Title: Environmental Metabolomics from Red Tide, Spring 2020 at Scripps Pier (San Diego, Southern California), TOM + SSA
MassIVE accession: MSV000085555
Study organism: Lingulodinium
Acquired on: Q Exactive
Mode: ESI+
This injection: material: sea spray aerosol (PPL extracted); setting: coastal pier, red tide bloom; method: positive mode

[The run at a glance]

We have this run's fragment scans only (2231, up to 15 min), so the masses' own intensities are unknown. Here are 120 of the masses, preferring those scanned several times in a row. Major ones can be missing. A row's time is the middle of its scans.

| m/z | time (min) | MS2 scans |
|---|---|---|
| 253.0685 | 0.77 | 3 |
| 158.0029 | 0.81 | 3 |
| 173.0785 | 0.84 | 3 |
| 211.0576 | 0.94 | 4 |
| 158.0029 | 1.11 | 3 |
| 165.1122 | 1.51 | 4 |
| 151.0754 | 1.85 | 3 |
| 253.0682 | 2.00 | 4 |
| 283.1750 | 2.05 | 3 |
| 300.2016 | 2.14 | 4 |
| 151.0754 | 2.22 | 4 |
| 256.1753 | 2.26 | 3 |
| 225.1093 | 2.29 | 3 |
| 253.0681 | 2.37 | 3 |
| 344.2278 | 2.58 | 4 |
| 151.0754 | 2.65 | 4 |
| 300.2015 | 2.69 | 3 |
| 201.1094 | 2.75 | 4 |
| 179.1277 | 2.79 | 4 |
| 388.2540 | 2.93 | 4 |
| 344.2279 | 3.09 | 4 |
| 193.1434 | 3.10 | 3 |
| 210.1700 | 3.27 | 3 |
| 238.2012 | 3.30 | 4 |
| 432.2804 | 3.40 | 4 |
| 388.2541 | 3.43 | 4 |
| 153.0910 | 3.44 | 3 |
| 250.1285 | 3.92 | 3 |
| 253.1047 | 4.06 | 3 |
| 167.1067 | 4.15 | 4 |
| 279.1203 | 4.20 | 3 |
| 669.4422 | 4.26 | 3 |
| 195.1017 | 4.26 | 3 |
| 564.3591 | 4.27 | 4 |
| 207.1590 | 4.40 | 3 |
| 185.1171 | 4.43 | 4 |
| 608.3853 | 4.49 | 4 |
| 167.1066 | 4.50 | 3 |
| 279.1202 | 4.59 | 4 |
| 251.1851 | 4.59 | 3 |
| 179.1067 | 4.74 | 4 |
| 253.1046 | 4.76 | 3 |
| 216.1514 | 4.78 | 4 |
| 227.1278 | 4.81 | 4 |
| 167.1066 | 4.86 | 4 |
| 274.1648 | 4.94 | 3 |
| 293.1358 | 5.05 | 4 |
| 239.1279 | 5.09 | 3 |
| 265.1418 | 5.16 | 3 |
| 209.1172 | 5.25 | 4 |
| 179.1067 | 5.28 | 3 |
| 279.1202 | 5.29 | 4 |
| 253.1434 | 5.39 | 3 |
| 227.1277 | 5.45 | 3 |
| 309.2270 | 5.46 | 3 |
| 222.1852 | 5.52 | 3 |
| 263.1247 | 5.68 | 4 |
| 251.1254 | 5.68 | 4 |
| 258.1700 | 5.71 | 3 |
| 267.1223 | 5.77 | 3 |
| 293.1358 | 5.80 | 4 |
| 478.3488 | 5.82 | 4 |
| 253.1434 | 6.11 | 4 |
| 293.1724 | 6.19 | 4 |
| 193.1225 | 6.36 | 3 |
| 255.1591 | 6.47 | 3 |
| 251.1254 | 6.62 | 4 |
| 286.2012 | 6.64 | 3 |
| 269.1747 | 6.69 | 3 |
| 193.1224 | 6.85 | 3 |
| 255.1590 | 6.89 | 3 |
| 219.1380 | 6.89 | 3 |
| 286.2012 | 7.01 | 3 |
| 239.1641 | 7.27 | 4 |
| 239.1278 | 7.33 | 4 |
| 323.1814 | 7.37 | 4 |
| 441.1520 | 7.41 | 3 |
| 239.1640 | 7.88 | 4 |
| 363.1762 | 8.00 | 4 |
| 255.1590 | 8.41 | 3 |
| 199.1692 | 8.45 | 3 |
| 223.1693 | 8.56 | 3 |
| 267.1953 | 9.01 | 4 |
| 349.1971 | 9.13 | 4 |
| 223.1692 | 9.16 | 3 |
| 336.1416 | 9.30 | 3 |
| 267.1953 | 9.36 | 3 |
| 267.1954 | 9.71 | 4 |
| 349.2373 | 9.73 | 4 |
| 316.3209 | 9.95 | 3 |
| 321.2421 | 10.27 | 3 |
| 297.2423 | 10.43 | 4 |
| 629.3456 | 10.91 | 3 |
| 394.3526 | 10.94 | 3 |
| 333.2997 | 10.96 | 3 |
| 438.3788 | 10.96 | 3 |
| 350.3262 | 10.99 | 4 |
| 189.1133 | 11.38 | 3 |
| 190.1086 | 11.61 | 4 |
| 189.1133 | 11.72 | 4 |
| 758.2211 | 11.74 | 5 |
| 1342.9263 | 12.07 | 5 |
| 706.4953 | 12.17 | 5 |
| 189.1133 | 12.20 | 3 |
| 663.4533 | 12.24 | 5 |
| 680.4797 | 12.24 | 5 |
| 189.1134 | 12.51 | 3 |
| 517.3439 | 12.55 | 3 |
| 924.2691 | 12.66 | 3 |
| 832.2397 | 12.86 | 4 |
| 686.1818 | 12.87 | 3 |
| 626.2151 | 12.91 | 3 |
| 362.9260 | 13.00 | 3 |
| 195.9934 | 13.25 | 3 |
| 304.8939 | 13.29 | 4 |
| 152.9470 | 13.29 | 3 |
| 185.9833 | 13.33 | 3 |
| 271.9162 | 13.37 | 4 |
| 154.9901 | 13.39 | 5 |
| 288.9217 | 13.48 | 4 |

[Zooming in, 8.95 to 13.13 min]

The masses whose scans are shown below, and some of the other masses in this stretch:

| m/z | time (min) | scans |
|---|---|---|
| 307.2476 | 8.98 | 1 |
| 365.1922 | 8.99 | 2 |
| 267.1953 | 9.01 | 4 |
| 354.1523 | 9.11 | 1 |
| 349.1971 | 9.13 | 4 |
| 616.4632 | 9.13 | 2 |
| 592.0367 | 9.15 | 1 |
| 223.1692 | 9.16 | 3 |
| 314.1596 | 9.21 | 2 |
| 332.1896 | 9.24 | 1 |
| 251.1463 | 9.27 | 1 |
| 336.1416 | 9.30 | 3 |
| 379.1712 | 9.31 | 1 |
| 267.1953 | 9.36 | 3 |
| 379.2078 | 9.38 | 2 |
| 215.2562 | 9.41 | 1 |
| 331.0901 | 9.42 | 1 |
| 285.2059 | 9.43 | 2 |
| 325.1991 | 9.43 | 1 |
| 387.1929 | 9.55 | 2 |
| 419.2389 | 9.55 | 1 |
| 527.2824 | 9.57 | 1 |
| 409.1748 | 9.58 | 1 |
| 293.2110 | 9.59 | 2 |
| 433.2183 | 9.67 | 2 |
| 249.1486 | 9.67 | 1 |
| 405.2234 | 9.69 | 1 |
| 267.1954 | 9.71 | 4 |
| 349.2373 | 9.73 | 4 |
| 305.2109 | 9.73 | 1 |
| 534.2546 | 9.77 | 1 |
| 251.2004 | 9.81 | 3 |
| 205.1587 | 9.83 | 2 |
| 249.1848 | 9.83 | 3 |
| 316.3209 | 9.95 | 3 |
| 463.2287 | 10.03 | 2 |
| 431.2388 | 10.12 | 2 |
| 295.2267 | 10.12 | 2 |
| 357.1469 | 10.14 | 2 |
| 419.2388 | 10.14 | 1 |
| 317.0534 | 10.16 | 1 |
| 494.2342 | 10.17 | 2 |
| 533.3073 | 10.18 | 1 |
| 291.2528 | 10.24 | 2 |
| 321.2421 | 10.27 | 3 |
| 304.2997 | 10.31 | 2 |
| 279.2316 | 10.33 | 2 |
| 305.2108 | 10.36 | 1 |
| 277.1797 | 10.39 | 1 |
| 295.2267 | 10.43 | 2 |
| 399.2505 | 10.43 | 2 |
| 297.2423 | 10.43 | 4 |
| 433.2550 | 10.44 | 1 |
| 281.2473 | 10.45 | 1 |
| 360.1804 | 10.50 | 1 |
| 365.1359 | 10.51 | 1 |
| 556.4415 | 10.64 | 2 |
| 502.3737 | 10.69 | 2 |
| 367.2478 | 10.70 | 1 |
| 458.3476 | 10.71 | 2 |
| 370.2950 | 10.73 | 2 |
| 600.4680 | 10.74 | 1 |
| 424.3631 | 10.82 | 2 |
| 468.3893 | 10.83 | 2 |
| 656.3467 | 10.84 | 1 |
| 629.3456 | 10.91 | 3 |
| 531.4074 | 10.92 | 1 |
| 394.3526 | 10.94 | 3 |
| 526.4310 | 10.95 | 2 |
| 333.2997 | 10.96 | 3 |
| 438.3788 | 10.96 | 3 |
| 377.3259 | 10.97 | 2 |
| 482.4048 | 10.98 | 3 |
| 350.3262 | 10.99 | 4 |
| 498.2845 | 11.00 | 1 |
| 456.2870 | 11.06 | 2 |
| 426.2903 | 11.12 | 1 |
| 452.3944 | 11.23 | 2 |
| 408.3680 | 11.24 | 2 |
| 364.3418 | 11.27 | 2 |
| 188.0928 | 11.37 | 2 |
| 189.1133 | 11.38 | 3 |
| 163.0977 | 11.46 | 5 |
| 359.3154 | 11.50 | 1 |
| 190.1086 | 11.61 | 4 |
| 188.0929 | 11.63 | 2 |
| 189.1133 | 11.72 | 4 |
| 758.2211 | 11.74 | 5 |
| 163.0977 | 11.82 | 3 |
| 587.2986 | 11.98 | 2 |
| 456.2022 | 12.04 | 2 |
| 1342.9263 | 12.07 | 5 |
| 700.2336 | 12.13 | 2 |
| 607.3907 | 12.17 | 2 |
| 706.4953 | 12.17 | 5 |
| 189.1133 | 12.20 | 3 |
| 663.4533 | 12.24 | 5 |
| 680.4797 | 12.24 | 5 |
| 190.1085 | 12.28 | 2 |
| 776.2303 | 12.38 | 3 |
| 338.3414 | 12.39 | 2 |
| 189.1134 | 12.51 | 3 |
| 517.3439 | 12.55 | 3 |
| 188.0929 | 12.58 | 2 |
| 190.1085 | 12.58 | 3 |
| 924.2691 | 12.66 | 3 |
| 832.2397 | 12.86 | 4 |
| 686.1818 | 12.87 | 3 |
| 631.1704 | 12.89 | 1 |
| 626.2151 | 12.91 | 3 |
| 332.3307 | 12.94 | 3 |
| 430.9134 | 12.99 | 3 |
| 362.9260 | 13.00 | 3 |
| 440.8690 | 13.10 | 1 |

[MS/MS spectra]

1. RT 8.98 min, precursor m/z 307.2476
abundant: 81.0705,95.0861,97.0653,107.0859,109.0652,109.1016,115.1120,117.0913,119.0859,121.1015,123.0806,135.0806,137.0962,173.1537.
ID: Ion C16H35O5+, likely [M+H]+ of C16H34O5; structure open. (p = 0.89).
Peak assignments: 81.0705: C6H9+; 95.0861: C7H11+; 97.0653: C6H9O+; 107.0859: C8H11+; 109.0652: C7H9O+; 109.1016: C8H13+; 115.1120: C7H15O+; 117.0913: C6H13O2+; 119.0859: C9H11+; 137.0962: C9H13O+; 173.1537: C10H21O2+
Possible structures for C16H34O5 [M+H]+ (probability): CCCCOCC(C)OCC(C)OCC(C)OCC(C)O (0.10); 2-[2-[2-(2-butoxypropoxy)propoxy]propoxy]propan-1-ol, CCCCOC(C)COC(C)COC(C)COC(C)CO (0.04); not listed (0.86)

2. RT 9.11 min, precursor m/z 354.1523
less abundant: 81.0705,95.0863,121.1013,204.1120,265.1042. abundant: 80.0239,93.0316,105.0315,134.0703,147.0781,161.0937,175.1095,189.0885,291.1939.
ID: Tentative composition C15H25NNaO7+. Another ion of the same compound would help confirm this. (p = 0.64).
Peak assignments: 81.0705: C6H9+; 93.0316: C4H6NaO+; 95.0863: C7H11+; 105.0315: C5H6NaO+; 147.0781: C8H12NaO+; 161.0937: C9H14NaO+; 175.1095: C10H16NaO+; 189.0885: C10H14NaO2+

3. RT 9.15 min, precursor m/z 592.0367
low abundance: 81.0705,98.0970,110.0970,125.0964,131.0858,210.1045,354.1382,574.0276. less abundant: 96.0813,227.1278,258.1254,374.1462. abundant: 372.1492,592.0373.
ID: Low-mass fragments fit 131.0858 C10H11+, 125.0964 C8H13O+, 110.0970 C7H12N+, 98.0970 C6H12N+, 96.0813 C6H10N+, 81.0705 C6H9+. Formula: undetermined. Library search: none.

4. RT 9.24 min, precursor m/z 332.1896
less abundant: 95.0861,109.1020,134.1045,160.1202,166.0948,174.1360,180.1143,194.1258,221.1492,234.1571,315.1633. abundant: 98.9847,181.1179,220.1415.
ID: Losses from the precursor: NH3 to 315.1633. Low-mass fragments fit 95.0861 C7H11+. Formula: undetermined. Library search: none.

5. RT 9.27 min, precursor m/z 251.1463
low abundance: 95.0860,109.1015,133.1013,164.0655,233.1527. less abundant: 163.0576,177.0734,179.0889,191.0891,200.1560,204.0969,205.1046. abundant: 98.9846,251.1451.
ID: Losses from the precursor: C2H6O to 205.1046. Low-mass fragments fit 109.1015 C8H13+, 95.0860 C7H11+. Formula: undetermined. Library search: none.

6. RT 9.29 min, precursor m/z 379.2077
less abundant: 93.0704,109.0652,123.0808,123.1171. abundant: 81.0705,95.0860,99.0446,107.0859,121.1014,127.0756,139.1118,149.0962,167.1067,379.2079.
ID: Tentative composition C16H31N2O8+. This spectrum alone may not be enough to confirm it. (p = 0.60).
Peak assignments: 81.0705: C6H9+; 93.0704: C7H9+; 95.0860: C7H11+; 99.0446: C5H7O2+; 107.0859: C8H11+; 109.0652: C7H9O+; 123.1171: C9H15+; 127.0756: C7H11O2+; 139.1118: C9H15O+; 149.0962: C10H13O+; 167.1067: C10H15O2+; 379.2079: precursor

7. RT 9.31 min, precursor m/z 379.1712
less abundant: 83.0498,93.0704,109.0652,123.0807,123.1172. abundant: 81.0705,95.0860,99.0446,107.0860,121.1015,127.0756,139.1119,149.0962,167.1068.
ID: Tentative formulas, best first: C15H27N2O9+, score 0.75. Top candidate: [M+H]+ of C15H26N2O9. Under C15H27N2O9+: assigned ions: 167.1068 C10H15O2+, 149.0962 C10H13O+, 139.1119 C9H15O+, 127.0756 C7H11O2+, 123.1172 C9H15+, 109.0652 C7H9O+, 107.0860 C8H11+, 99.0446 C5H7O2+, 95.0860 C7H11+, 93.0704 C7H9+, 83.0498 C5H7O+, 81.0705 C6H9+. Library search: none. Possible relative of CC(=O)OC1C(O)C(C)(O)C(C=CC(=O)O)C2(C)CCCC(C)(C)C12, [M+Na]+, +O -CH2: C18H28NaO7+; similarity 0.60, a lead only.

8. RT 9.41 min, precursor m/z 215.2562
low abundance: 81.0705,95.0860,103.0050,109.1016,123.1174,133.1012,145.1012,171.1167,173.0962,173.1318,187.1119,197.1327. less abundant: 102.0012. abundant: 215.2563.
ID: Formula: undetermined. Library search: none.

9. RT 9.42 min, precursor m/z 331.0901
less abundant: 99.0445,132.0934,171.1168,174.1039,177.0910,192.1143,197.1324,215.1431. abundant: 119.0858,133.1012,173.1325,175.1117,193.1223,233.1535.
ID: Ion C15H24BrO3+, likely [M+H]+ of C15H23BrO3; structure open. (p = 0.75).
Peak assignments: 99.0445: C5H7O2+; 119.0858: C9H11+; 132.0934: C10H12+•; 171.1168: C13H15+; 173.1325: C13H17+; 174.1039: C12H14O+•; 175.1117: C12H15O+; 177.0910: C11H13O2+; 192.1143: C12H16O2+•; 193.1223: C12H17O2+; 197.1324: C15H17+; 215.1431: C15H19O+; 233.1535: C15H21O2+
Possible structures for C15H23BrO3 [M+H]+ (probability): CC(=O)OCC12COC(CBr)C(C(C)=CC1C)C2C (0.21); C=C1CC(O)C(Br)C(C)(C)C12C=CC(C)(OO)CC2 (0.03); CC1(C)C(Br)CC(O)C2(C)OC3COCC3=CCC12 (in silico) (0.03); not listed (0.73)

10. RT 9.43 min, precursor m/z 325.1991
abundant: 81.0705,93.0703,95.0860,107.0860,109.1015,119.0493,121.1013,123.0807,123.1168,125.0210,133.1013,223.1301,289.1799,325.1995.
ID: Losses from the precursor: 2 H2O to 289.1799. Low-mass fragments fit 123.1168 C9H15+, 109.1015 C8H13+, 107.0860 C8H11+, 95.0860 C7H11+, 93.0703 C7H9+, 81.0705 C6H9+. Formula: undetermined. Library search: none.

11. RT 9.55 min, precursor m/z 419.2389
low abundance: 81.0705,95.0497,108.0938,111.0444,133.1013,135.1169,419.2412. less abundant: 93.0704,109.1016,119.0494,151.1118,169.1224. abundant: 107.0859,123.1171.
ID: Low-mass fragments fit 169.1224 C10H17O2+, 151.1118 C10H15O+, 135.1169 C10H15+, 123.1171 C9H15+, 109.1016 C8H13+, 107.0859 C8H11+, 95.0497 C6H7O+, 93.0704 C7H9+, 81.0705 C6H9+. Formula: undetermined. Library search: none. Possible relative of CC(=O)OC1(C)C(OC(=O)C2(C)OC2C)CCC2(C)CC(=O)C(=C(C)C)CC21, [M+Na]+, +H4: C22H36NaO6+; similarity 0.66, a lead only.

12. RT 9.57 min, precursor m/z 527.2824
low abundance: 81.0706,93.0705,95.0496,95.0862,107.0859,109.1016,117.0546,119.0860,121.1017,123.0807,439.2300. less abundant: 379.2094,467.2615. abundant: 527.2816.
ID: Losses from the precursor: C2H4O2 to 467.2615. Low-mass fragments fit 119.0860 C9H11+, 117.0546 C5H9O3+, 109.1016 C8H13+, 107.0859 C8H11+, 95.0862 C7H11+, 95.0496 C6H7O+, 93.0705 C7H9+. Formula: undetermined. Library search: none.

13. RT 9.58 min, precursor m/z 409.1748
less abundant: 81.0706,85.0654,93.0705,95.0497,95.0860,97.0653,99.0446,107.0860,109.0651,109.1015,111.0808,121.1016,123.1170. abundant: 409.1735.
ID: Low-mass fragments fit 123.1170 C9H15+, 111.0808 C7H11O+, 109.1015 C8H13+, 109.0651 C7H9O+, 107.0860 C8H11+, 99.0446 C5H7O2+, 97.0653 C6H9O+, 95.0860 C7H11+, 95.0497 C6H7O+, 93.0705 C7H9+, 85.0654 C5H9O+. Formula: undetermined. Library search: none.

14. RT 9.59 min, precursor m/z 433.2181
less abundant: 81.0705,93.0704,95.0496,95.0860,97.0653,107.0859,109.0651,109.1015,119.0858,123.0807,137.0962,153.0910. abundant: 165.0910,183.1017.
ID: Low-mass fragments fit 137.0962 C9H13O+, 119.0858 C9H11+, 109.1015 C8H13+, 109.0651 C7H9O+, 107.0859 C8H11+, 97.0653 C6H9O+, 95.0860 C7H11+, 95.0496 C6H7O+, 93.0704 C7H9+, 81.0705 C6H9+. Formula: undetermined. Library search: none. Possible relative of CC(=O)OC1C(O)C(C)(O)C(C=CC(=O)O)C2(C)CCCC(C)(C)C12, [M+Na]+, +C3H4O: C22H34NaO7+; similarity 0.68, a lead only.

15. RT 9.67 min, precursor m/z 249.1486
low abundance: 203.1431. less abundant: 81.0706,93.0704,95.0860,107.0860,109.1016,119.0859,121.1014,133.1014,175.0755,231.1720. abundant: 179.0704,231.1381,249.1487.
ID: Composition C15H21O3+; not identified further. (p = 1.00).
Peak assignments: 81.0706: C6H9+; 93.0704: C7H9+; 95.0860: C7H11+; 107.0860: C8H11+; 109.1016: C8H13+; 119.0859: C9H11+; 175.0755: C11H11O2+ (C4H10O lost); 179.0704: C10H11O3+ (C5H10 lost); 203.1431: C14H19O+ (CH2O2 lost); 231.1381: C15H19O2+ (H2O lost); 249.1487: precursor

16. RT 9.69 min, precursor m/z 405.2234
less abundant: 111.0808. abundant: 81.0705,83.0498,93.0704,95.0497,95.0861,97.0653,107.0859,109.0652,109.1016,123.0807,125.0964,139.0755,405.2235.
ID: Tentative composition C21H34NaO6+. Another ion of the same compound would help confirm this. (p = 0.66).
Peak assignments: 81.0705: C6H9+; 83.0498: C5H7O+; 93.0704: C7H9+; 95.0497: C6H7O+; 95.0861: C7H11+; 97.0653: C6H9O+; 107.0859: C8H11+; 109.0652: C7H9O+; 109.1016: C8H13+; 111.0808: C7H11O+; 125.0964: C8H13O+; 139.0755: C8H11O2+; 405.2235: precursor

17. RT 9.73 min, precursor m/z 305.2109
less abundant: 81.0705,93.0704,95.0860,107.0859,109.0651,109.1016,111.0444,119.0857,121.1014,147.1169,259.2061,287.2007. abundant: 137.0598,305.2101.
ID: Composition C19H29O3+; not identified further. (p = 0.98).
Peak assignments: 81.0705: C6H9+; 93.0704: C7H9+; 95.0860: C7H11+; 107.0859: C8H11+; 109.0651: C7H9O+; 109.1016: C8H13+; 111.0444: C6H7O2+; 119.0857: C9H11+; 137.0598: C8H9O2+; 147.1169: C11H15+; 259.2061: C18H27O+ (CH2O2 lost); 287.2007: C19H27O2+ (H2O lost); 305.2101: precursor

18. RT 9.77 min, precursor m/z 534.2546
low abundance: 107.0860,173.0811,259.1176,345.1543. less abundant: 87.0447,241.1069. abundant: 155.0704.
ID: Tentatively CC1CC(=O)OC(C)CC(=O)OC(C)CC(=O)OC(C)CC(=O)OC(C)CC(=O)OC(C)CC(=O)O1 (C24H36O12, [M+NH4]+). (p = 0.59).
Peak assignments: 87.0447: C4H7O2+; 155.0704: C8H11O3+; 173.0811: C8H13O4+; 241.1069: C12H17O5+; 259.1176: C12H19O6+; 345.1543: C16H25O8+
Possible structures for C24H36O12 [M+NH4]+ (probability): CC1CC(=O)OC(C)CC(=O)OC(C)CC(=O)OC(C)CC(=O)OC(C)CC(=O)OC(C)CC(=O)O1 (0.59); CCC1OC(=O)C(CC)OC(=O)C(CC)OC(=O)C(CC)OC(=O)C(CC)OC(=O)C(CC)OC1=O (0.09); not listed (0.32)

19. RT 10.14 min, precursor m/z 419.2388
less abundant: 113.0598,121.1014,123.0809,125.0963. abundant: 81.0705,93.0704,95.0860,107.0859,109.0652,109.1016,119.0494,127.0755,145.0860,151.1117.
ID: Low-mass fragments fit 151.1117 C10H15O+, 145.0860 C7H13O3+, 127.0755 C7H11O2+, 125.0963 C8H13O+, 113.0598 C6H9O2+, 109.1016 C8H13+, 109.0652 C7H9O+, 107.0859 C8H11+, 95.0860 C7H11+, 93.0704 C7H9+, 81.0705 C6H9+. Formula: undetermined. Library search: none. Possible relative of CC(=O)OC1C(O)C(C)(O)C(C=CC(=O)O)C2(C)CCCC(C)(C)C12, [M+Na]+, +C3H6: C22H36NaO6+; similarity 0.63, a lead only.

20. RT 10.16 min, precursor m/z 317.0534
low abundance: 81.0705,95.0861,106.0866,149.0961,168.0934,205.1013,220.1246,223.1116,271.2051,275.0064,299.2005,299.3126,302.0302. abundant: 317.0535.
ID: Losses from the precursor: C3H6 to 275.0064. Low-mass fragments fit 106.0866 C4H12NO2+, 95.0861 C7H11+, 81.0705 C6H9+. Formula: undetermined. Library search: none.

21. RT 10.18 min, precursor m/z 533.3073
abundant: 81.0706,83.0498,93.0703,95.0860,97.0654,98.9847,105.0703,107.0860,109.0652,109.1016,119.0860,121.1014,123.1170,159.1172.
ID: Low-mass fragments fit 159.1172 C12H15+, 123.1170 C9H15+, 119.0860 C9H11+, 109.1016 C8H13+, 109.0652 C7H9O+, 107.0860 C8H11+, 105.0703 C8H9+, 97.0654 C6H9O+, 95.0860 C7H11+, 93.0703 C7H9+, 83.0498 C5H7O+. Tentative formulas, best first: C28H46NaO8+, score 0.10. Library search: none.

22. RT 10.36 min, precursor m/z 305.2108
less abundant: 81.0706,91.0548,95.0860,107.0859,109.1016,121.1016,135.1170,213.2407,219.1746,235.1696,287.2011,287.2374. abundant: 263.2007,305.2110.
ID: Composition C19H29O3+; not identified further. (p = 0.99).
Peak assignments: 81.0706: C6H9+; 91.0548: C7H7+; 95.0860: C7H11+; 107.0859: C8H11+; 109.1016: C8H13+; 135.1170: C10H15+; 219.1746: C15H23O+ (C4H6O2 lost); 235.1696: C15H23O2+ (C4H6O lost); 263.2007: C17H27O2+ (C2H2O lost); 287.2011: C19H27O2+ (H2O lost); 305.2110: precursor

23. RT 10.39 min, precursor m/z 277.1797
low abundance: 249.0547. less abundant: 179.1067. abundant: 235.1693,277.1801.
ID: Composition C17H25O3+; not identified further. (p = 0.99).
Peak assignments: 179.1067: C11H15O2+ (C6H10O lost); 235.1693: C15H23O2+ (C2H2O lost); 277.1801: precursor

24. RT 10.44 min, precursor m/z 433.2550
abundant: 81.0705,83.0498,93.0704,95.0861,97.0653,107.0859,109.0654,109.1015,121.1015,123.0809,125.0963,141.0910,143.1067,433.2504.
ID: Tentative composition C23H38NaO6+. Another ion of the same compound would help confirm this. (p = 0.67).
Peak assignments: 81.0705: C6H9+; 83.0498: C5H7O+; 93.0704: C7H9+; 95.0861: C7H11+; 97.0653: C6H9O+; 107.0859: C8H11+; 109.0654: C7H9O+; 109.1015: C8H13+; 125.0963: C8H13O+; 141.0910: C8H13O2+; 143.1067: C8H15O2+

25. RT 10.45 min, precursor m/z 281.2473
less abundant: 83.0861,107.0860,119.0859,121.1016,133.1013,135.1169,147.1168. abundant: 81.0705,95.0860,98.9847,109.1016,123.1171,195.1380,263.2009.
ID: Composition C18H33O2+; not identified further. (p = 1.00).
Peak assignments: 81.0705: C6H9+; 83.0861: C6H11+; 95.0860: C7H11+; 107.0860: C8H11+; 109.1016: C8H13+; 119.0859: C9H11+; 123.1171: C9H15+; 135.1169: C10H15+; 147.1168: C11H15+; 195.1380: C12H19O2+ (C6H14 lost)

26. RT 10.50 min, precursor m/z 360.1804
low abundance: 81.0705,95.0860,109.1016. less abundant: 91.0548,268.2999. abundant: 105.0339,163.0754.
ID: Tentatively Di(propylene glycol) dibenzoate, CC(COCC(C)OC(=O)c1ccccc1)OC(=O)c1ccccc1 (C20H22O5, [M+NH4]+). (p = 0.59).
Peak assignments: 91.0548: C7H7+; 95.0860: C7H11+; 105.0339: C7H5O+; 109.1016: C8H13+; 163.0754: C10H11O2+
Possible structures for C20H22O5 [M+NH4]+ (probability): Di(propylene glycol) dibenzoate, CC(COCC(C)OC(=O)c1ccccc1)OC(=O)c1ccccc1 (0.59); 2-(2-benzoyloxypropoxy)propyl benzoate, CC(COC(=O)c1ccccc1)OCC(C)OC(=O)c1ccccc1 (0.14); 2-(1-benzoyloxypropan-2-yloxy)propyl benzoate, CC(COC(=O)c1ccccc1)OC(C)COC(=O)c1ccccc1 (0.06); 3-(3-benzoyloxypropoxy)propyl benzoate, O=C(OCCCOCCCOC(=O)c1ccccc1)c1ccccc1 (0.04); not listed (0.17)

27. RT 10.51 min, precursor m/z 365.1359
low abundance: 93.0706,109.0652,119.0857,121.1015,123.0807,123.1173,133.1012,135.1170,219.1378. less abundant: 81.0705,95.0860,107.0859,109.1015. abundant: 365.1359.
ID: Appears at about the same time as scan 26, and the two masses fit one molecule, C20H22O5, as [M+NH4]+ there and [M+Na]+ here. That would make the ion C20H22NaO5+.
Peak assignments: 81.0705: C6H9+; 93.0706: C7H9+; 95.0860: C7H11+; 107.0859: C8H11+; 109.0652: C7H9O+; 109.1015: C8H13+; 119.0857: C9H11+; 123.1173: C9H15+; 135.1170: C10H15+; 219.1378: C14H19O2+; 365.1359: precursor

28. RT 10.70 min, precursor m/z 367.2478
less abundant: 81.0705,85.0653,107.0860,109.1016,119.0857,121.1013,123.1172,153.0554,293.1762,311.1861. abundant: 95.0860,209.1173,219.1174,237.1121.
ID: Ion C21H35O5+, likely [M+H]+ of C21H34O5; structure open. (p = 0.73).
Peak assignments: 81.0705: C6H9+; 85.0653: C5H9O+; 95.0860: C7H11+; 107.0860: C8H11+; 109.1016: C8H13+; 119.0857: C9H11+; 123.1172: C9H15+; 153.0554: C8H9O3+; 209.1173: C12H17O3+; 237.1121: C13H17O4+; 293.1762: C17H25O4+ (C4H10O lost); 311.1861: C17H27O5+ (C4H8 lost)

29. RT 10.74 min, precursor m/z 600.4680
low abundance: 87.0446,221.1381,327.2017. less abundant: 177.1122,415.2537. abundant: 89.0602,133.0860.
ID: Likely Polidocanol, CCCCCCCCCCCCOCCOCCOCCOCCOCCOCCOCCOCCOCCO or a close isomer (C30H62O10, [M+NH4]+). (p = 0.86).
Peak assignments: 87.0446: C4H7O2+; 89.0602: C4H9O2+; 177.1122: C8H17O4+; 415.2537: C18H39O10+

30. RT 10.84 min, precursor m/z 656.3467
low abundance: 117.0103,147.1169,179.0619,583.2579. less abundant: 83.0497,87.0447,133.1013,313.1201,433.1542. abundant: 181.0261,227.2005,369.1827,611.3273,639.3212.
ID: Losses from the precursor: NH3 to 639.3212, CH3NO to 611.3273. Low-mass fragments fit 147.1169 C11H15+, 87.0447 C4H7O2+, 83.0497 C5H7O+. Tentative formulas, best first: C33H56NO8P2+, score 0.27. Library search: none.

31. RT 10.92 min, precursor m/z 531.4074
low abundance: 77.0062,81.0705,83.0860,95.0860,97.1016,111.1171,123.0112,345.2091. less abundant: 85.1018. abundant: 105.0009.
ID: Ion C30H59O5S+, likely [M+H]+ of C30H58O5S; structure open. (p = 0.99). Likely class: Carboxylic acids and derivatives.
Peak assignments: 77.0062: C2H5OS+; 83.0860: C6H11+; 85.1018: C6H13+; 97.1016: C7H13+; 105.0009: C3H5O2S+; 111.1171: C8H15+; 345.2091: C18H33O4S+
Possible structures for C30H58O5S [M+H]+ (probability): Didodecyl 3,3'-sulphinylbispropionate, CCCCCCCCCCCCOC(=O)CC[S+]([O-])CCC(=O)OCCCCCCCCCCCC (0.23); CCCCCCCCCCCCOC(=O)CCSCCC(=O)OCCCCCCCCCCCCO (in silico) (0.08); CCCCCCCCCCCCOC(=O)CCSCC(O)C(=O)OCCCCCCCCCCCC (0.04); CCCCCCCCCCCCOC(=O)CCSCCC(=O)OCCCCCCC(O)CCCCC (0.04); not listed (0.61)

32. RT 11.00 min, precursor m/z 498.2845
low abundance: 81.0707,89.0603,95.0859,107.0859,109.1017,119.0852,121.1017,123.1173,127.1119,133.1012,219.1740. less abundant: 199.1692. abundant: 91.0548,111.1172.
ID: Ion C29H40NO6+, likely [M+NH4]+ of C29H36O6; structure open. (p = 0.82).
Peak assignments: 81.0707: C6H9+; 91.0548: C7H7+; 95.0859: C7H11+; 107.0859: C8H11+; 109.1017: C8H13+; 111.1172: C8H15+; 123.1173: C9H15+; 127.1119: C8H15O+; 199.1692: C12H23O2+

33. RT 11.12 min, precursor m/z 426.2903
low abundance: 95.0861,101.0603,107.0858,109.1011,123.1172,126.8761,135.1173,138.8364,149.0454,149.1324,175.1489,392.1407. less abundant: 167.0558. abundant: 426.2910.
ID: Likely siloxane background ion. (p = 0.95)

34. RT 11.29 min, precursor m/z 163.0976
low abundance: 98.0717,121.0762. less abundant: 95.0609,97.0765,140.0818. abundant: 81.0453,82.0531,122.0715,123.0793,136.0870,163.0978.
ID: Composition C8H11N4+; not identified further. (p = 1.00).
Peak assignments: 81.0453: C4H5N2+ (C4H6N2 lost); 95.0609: C5H7N2+ (C3H4N2 lost); 97.0765: C5H9N2+ (C3H2N2 lost); 122.0715: C6H8N3+ (C2H3N lost); 136.0870: C7H10N3+ (HCN lost); 163.0978: precursor

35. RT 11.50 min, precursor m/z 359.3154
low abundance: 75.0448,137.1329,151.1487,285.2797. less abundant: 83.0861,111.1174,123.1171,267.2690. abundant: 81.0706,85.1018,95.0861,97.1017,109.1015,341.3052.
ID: Probably MG 18:0, C21H42O4, as [M+H]+. (p = 0.79).
Peak assignments: 75.0448: C3H7O2+; 81.0706: C6H9+; 83.0861: C6H11+; 85.1018: C6H13+; 95.0861: C7H11+; 97.1017: C7H13+; 109.1015: C8H13+; 111.1174: C8H15+; 123.1171: C9H15+; 137.1329: C10H17+; 151.1487: C11H19+; 267.2690: C18H35O+ (C3H8O3 lost); 285.2797: C18H37O2+ (C3H6O2 lost); 341.3052: C21H41O3+ (H2O lost)

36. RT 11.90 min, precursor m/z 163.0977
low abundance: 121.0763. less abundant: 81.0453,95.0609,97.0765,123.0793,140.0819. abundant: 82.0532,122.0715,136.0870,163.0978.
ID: Composition C8H11N4+; not identified further. (p = 1.00).
Peak assignments: 81.0453: C4H5N2+ (C4H6N2 lost); 95.0609: C5H7N2+ (C3H4N2 lost); 97.0765: C5H9N2+ (C3H2N2 lost); 121.0763: C7H9N2+ (CH2N2 lost); 122.0715: C6H8N3+ (C2H3N lost); 136.0870: C7H10N3+ (HCN lost); 163.0978: precursor

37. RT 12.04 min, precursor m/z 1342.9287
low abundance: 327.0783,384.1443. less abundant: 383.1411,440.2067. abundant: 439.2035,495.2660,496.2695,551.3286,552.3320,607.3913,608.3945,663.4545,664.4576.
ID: Composition C84H130NO8P2+; not identified further. Another ion of the same compound would help confirm this. Much of the strong signal is not assigned to this ion.

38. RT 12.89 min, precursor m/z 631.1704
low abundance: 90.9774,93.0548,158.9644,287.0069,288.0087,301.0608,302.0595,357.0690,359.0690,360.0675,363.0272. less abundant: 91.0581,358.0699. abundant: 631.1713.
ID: Low-mass fragments fit 93.0548 C3H9O3+. Formula: undetermined. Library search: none.

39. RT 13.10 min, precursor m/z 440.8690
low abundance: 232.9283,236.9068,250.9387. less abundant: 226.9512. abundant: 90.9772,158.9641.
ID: Likely inorganic or metal-containing ion. (p = 0.80)

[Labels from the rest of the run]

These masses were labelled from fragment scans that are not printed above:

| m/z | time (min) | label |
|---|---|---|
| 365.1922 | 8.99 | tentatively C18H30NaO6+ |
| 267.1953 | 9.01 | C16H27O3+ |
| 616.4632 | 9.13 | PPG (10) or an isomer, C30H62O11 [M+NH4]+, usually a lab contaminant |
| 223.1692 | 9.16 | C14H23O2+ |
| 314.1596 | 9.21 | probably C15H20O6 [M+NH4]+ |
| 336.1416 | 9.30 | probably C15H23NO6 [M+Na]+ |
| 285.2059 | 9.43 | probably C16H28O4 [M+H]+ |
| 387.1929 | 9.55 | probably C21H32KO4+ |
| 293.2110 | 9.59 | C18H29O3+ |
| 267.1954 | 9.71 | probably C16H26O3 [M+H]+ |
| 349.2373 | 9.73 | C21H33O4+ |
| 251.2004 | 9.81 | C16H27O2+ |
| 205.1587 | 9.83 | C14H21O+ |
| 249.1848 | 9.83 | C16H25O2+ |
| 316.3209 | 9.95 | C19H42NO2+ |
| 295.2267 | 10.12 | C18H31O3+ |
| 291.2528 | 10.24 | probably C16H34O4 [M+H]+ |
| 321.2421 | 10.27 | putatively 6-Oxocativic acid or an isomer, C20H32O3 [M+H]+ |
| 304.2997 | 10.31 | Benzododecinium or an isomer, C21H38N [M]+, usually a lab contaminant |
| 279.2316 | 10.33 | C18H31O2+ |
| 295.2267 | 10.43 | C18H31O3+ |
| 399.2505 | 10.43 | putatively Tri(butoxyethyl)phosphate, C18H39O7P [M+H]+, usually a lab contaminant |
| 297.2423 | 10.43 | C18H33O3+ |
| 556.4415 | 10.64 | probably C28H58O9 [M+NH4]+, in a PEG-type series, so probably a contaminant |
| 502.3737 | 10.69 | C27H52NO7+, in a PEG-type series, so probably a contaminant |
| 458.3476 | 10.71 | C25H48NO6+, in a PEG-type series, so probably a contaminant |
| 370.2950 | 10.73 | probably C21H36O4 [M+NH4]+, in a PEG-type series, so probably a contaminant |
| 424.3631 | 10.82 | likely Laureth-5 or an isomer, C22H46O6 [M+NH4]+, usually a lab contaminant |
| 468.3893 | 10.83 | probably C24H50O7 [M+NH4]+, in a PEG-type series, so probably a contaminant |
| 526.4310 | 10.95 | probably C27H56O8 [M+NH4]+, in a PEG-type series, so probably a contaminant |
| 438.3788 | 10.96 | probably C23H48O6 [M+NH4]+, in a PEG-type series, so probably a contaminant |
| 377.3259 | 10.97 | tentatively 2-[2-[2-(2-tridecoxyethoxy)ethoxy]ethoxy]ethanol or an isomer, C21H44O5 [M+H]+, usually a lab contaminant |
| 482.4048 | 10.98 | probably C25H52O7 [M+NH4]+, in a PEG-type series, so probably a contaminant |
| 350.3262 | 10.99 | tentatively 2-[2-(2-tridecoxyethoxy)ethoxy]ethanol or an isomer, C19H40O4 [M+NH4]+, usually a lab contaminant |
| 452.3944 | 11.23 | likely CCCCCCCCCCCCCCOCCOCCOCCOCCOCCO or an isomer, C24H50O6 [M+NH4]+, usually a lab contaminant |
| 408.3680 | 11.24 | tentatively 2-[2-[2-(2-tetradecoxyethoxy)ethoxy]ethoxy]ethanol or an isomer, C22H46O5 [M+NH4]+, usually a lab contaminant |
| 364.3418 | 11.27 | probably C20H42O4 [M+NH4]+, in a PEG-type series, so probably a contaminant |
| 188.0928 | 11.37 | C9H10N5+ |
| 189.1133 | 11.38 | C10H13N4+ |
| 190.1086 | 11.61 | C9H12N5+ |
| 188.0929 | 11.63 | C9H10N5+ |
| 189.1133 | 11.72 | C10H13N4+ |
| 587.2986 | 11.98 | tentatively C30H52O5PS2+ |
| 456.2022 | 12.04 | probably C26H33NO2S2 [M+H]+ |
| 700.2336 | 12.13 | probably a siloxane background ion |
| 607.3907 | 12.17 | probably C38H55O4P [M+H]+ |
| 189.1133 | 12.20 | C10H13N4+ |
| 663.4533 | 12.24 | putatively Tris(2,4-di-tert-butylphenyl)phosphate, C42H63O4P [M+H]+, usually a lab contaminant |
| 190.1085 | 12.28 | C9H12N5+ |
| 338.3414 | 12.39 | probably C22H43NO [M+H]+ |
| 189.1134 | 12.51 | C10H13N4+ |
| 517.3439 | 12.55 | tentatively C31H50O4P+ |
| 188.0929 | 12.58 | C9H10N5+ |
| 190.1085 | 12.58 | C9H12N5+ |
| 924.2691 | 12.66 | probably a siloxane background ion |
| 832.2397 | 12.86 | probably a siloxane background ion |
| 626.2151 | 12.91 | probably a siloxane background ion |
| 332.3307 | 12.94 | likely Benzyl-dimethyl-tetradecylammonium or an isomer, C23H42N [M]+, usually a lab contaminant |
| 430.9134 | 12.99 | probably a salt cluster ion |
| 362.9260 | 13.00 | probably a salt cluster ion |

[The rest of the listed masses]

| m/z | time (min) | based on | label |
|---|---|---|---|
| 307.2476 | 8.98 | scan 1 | probably C16H34O5 [M+H]+ |
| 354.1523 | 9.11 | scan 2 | tentatively C15H25NNaO7+ |
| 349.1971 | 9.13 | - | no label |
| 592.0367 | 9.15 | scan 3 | no label |
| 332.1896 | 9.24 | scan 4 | no label |
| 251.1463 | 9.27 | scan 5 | no label |
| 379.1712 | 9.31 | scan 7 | no label |
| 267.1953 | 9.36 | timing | probably [M+H-H2O]+ of the molecule that gives 285.2059 (C16H28O4) |
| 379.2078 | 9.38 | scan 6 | tentatively C16H31N2O8+ |
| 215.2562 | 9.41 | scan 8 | no label |
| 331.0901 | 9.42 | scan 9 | probably C15H23BrO3 [M+H]+ |
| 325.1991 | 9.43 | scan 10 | no label |
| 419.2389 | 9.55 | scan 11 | no label |
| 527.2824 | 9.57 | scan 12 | no label |
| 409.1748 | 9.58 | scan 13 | no label |
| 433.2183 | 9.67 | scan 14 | no label |
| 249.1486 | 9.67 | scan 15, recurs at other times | C15H21O3+ (perhaps background, or a peak's tail) |
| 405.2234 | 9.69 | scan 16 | tentatively C21H34NaO6+ |
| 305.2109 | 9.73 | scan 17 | C19H29O3+ |
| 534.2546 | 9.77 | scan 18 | tentatively CC1CC(=O)OC(C)CC(=O)OC(C)CC(=O)OC(C)CC(=O)OC(C)CC(=O)OC(C)CC(=O)O1, C24H36O12 [M+NH4]+, usually a lab contaminant |
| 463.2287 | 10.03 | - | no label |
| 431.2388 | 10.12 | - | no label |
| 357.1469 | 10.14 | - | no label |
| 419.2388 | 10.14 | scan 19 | no label |
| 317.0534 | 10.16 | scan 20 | no label |
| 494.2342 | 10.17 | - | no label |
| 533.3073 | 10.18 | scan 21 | no label |
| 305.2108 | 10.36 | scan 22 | C19H29O3+ |
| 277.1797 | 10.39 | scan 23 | C17H25O3+ |
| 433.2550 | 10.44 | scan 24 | tentatively C23H38NaO6+ |
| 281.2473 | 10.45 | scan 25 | C18H33O2+ |
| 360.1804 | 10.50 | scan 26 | tentatively Di(propylene glycol) dibenzoate, C20H22O5 [M+NH4]+, usually a lab contaminant |
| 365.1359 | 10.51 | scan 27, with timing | probably [M+Na]+ of the molecule that gives 360.1804 (tentatively Di(propylene glycol) dibenzoate), usually a lab contaminant |
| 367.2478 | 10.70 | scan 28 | probably C21H34O5 [M+H]+ |
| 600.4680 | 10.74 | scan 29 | likely Polidocanol or an isomer, C30H62O10 [M+NH4]+, usually a lab contaminant |
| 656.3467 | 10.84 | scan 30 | no label |
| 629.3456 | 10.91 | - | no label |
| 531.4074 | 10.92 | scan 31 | probably C30H58O5S [M+H]+ |
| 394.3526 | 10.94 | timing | probably [M+NH4]+ of the molecule that gives 377.3259 (C21H44O5), usually a lab contaminant |
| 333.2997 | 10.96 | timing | probably [M+H]+ of the molecule that gives 350.3262 (tentatively 2-[2-(2-tridecoxyethoxy)ethoxy]ethanol or an isomer), usually a lab contaminant |
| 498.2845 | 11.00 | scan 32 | probably C29H36O6 [M+NH4]+ |
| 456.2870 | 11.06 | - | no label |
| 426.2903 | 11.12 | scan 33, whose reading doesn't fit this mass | no label |
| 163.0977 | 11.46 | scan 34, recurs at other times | C8H11N4+ (perhaps background, or a peak's tail) |
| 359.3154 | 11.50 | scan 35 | likely MG 18:0, C21H42O4 [M+H]+ |
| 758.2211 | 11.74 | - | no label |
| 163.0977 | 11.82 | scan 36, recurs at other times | C8H11N4+ (perhaps background, or a peak's tail) |
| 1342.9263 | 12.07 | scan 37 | probably C84H130NO8P2+ (the spectrum may be mixed) |
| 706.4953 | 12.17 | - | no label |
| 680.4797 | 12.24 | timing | probably [M+NH4]+ of the molecule that gives 663.4533 (putatively Tris(2,4-di-tert-butylphenyl)phosphate), usually a lab contaminant |
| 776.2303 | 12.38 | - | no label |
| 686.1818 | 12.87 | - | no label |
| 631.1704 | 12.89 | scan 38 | no label |
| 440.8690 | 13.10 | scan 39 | probably an inorganic or metal-containing ion |

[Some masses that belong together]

- At 9.43 min, 2 masses probably come from one molecule, C16H28O4: 285.2059 [M+H]+ and 267.1953 [M+H-H2O]+.
- At 10.50 min, 2 masses probably come from one molecule, tentatively Di(propylene glycol) dibenzoate (C20H22O5), usually a lab contaminant: 360.1804 [M+NH4]+ and 365.1359 [M+Na]+.
- At 10.97 min, 2 masses probably come from one molecule, tentatively 2-[2-[2-(2-tridecoxyethoxy)ethoxy]ethoxy]ethanol or an isomer (C21H44O5), usually a lab contaminant: 377.3259 [M+H]+ and 394.3526 [M+NH4]+.
- At 10.99 min, 2 masses probably come from one molecule, tentatively 2-[2-(2-tridecoxyethoxy)ethoxy]ethanol or an isomer (C19H40O4), usually a lab contaminant: 350.3262 [M+NH4]+ and 333.2997 [M+H]+.
- At 12.24 min, 2 masses probably come from one molecule, putatively Tris(2,4-di-tert-butylphenyl)phosphate (C42H63O4P), usually a lab contaminant: 663.4533 [M+H]+ and 680.4797 [M+NH4]+.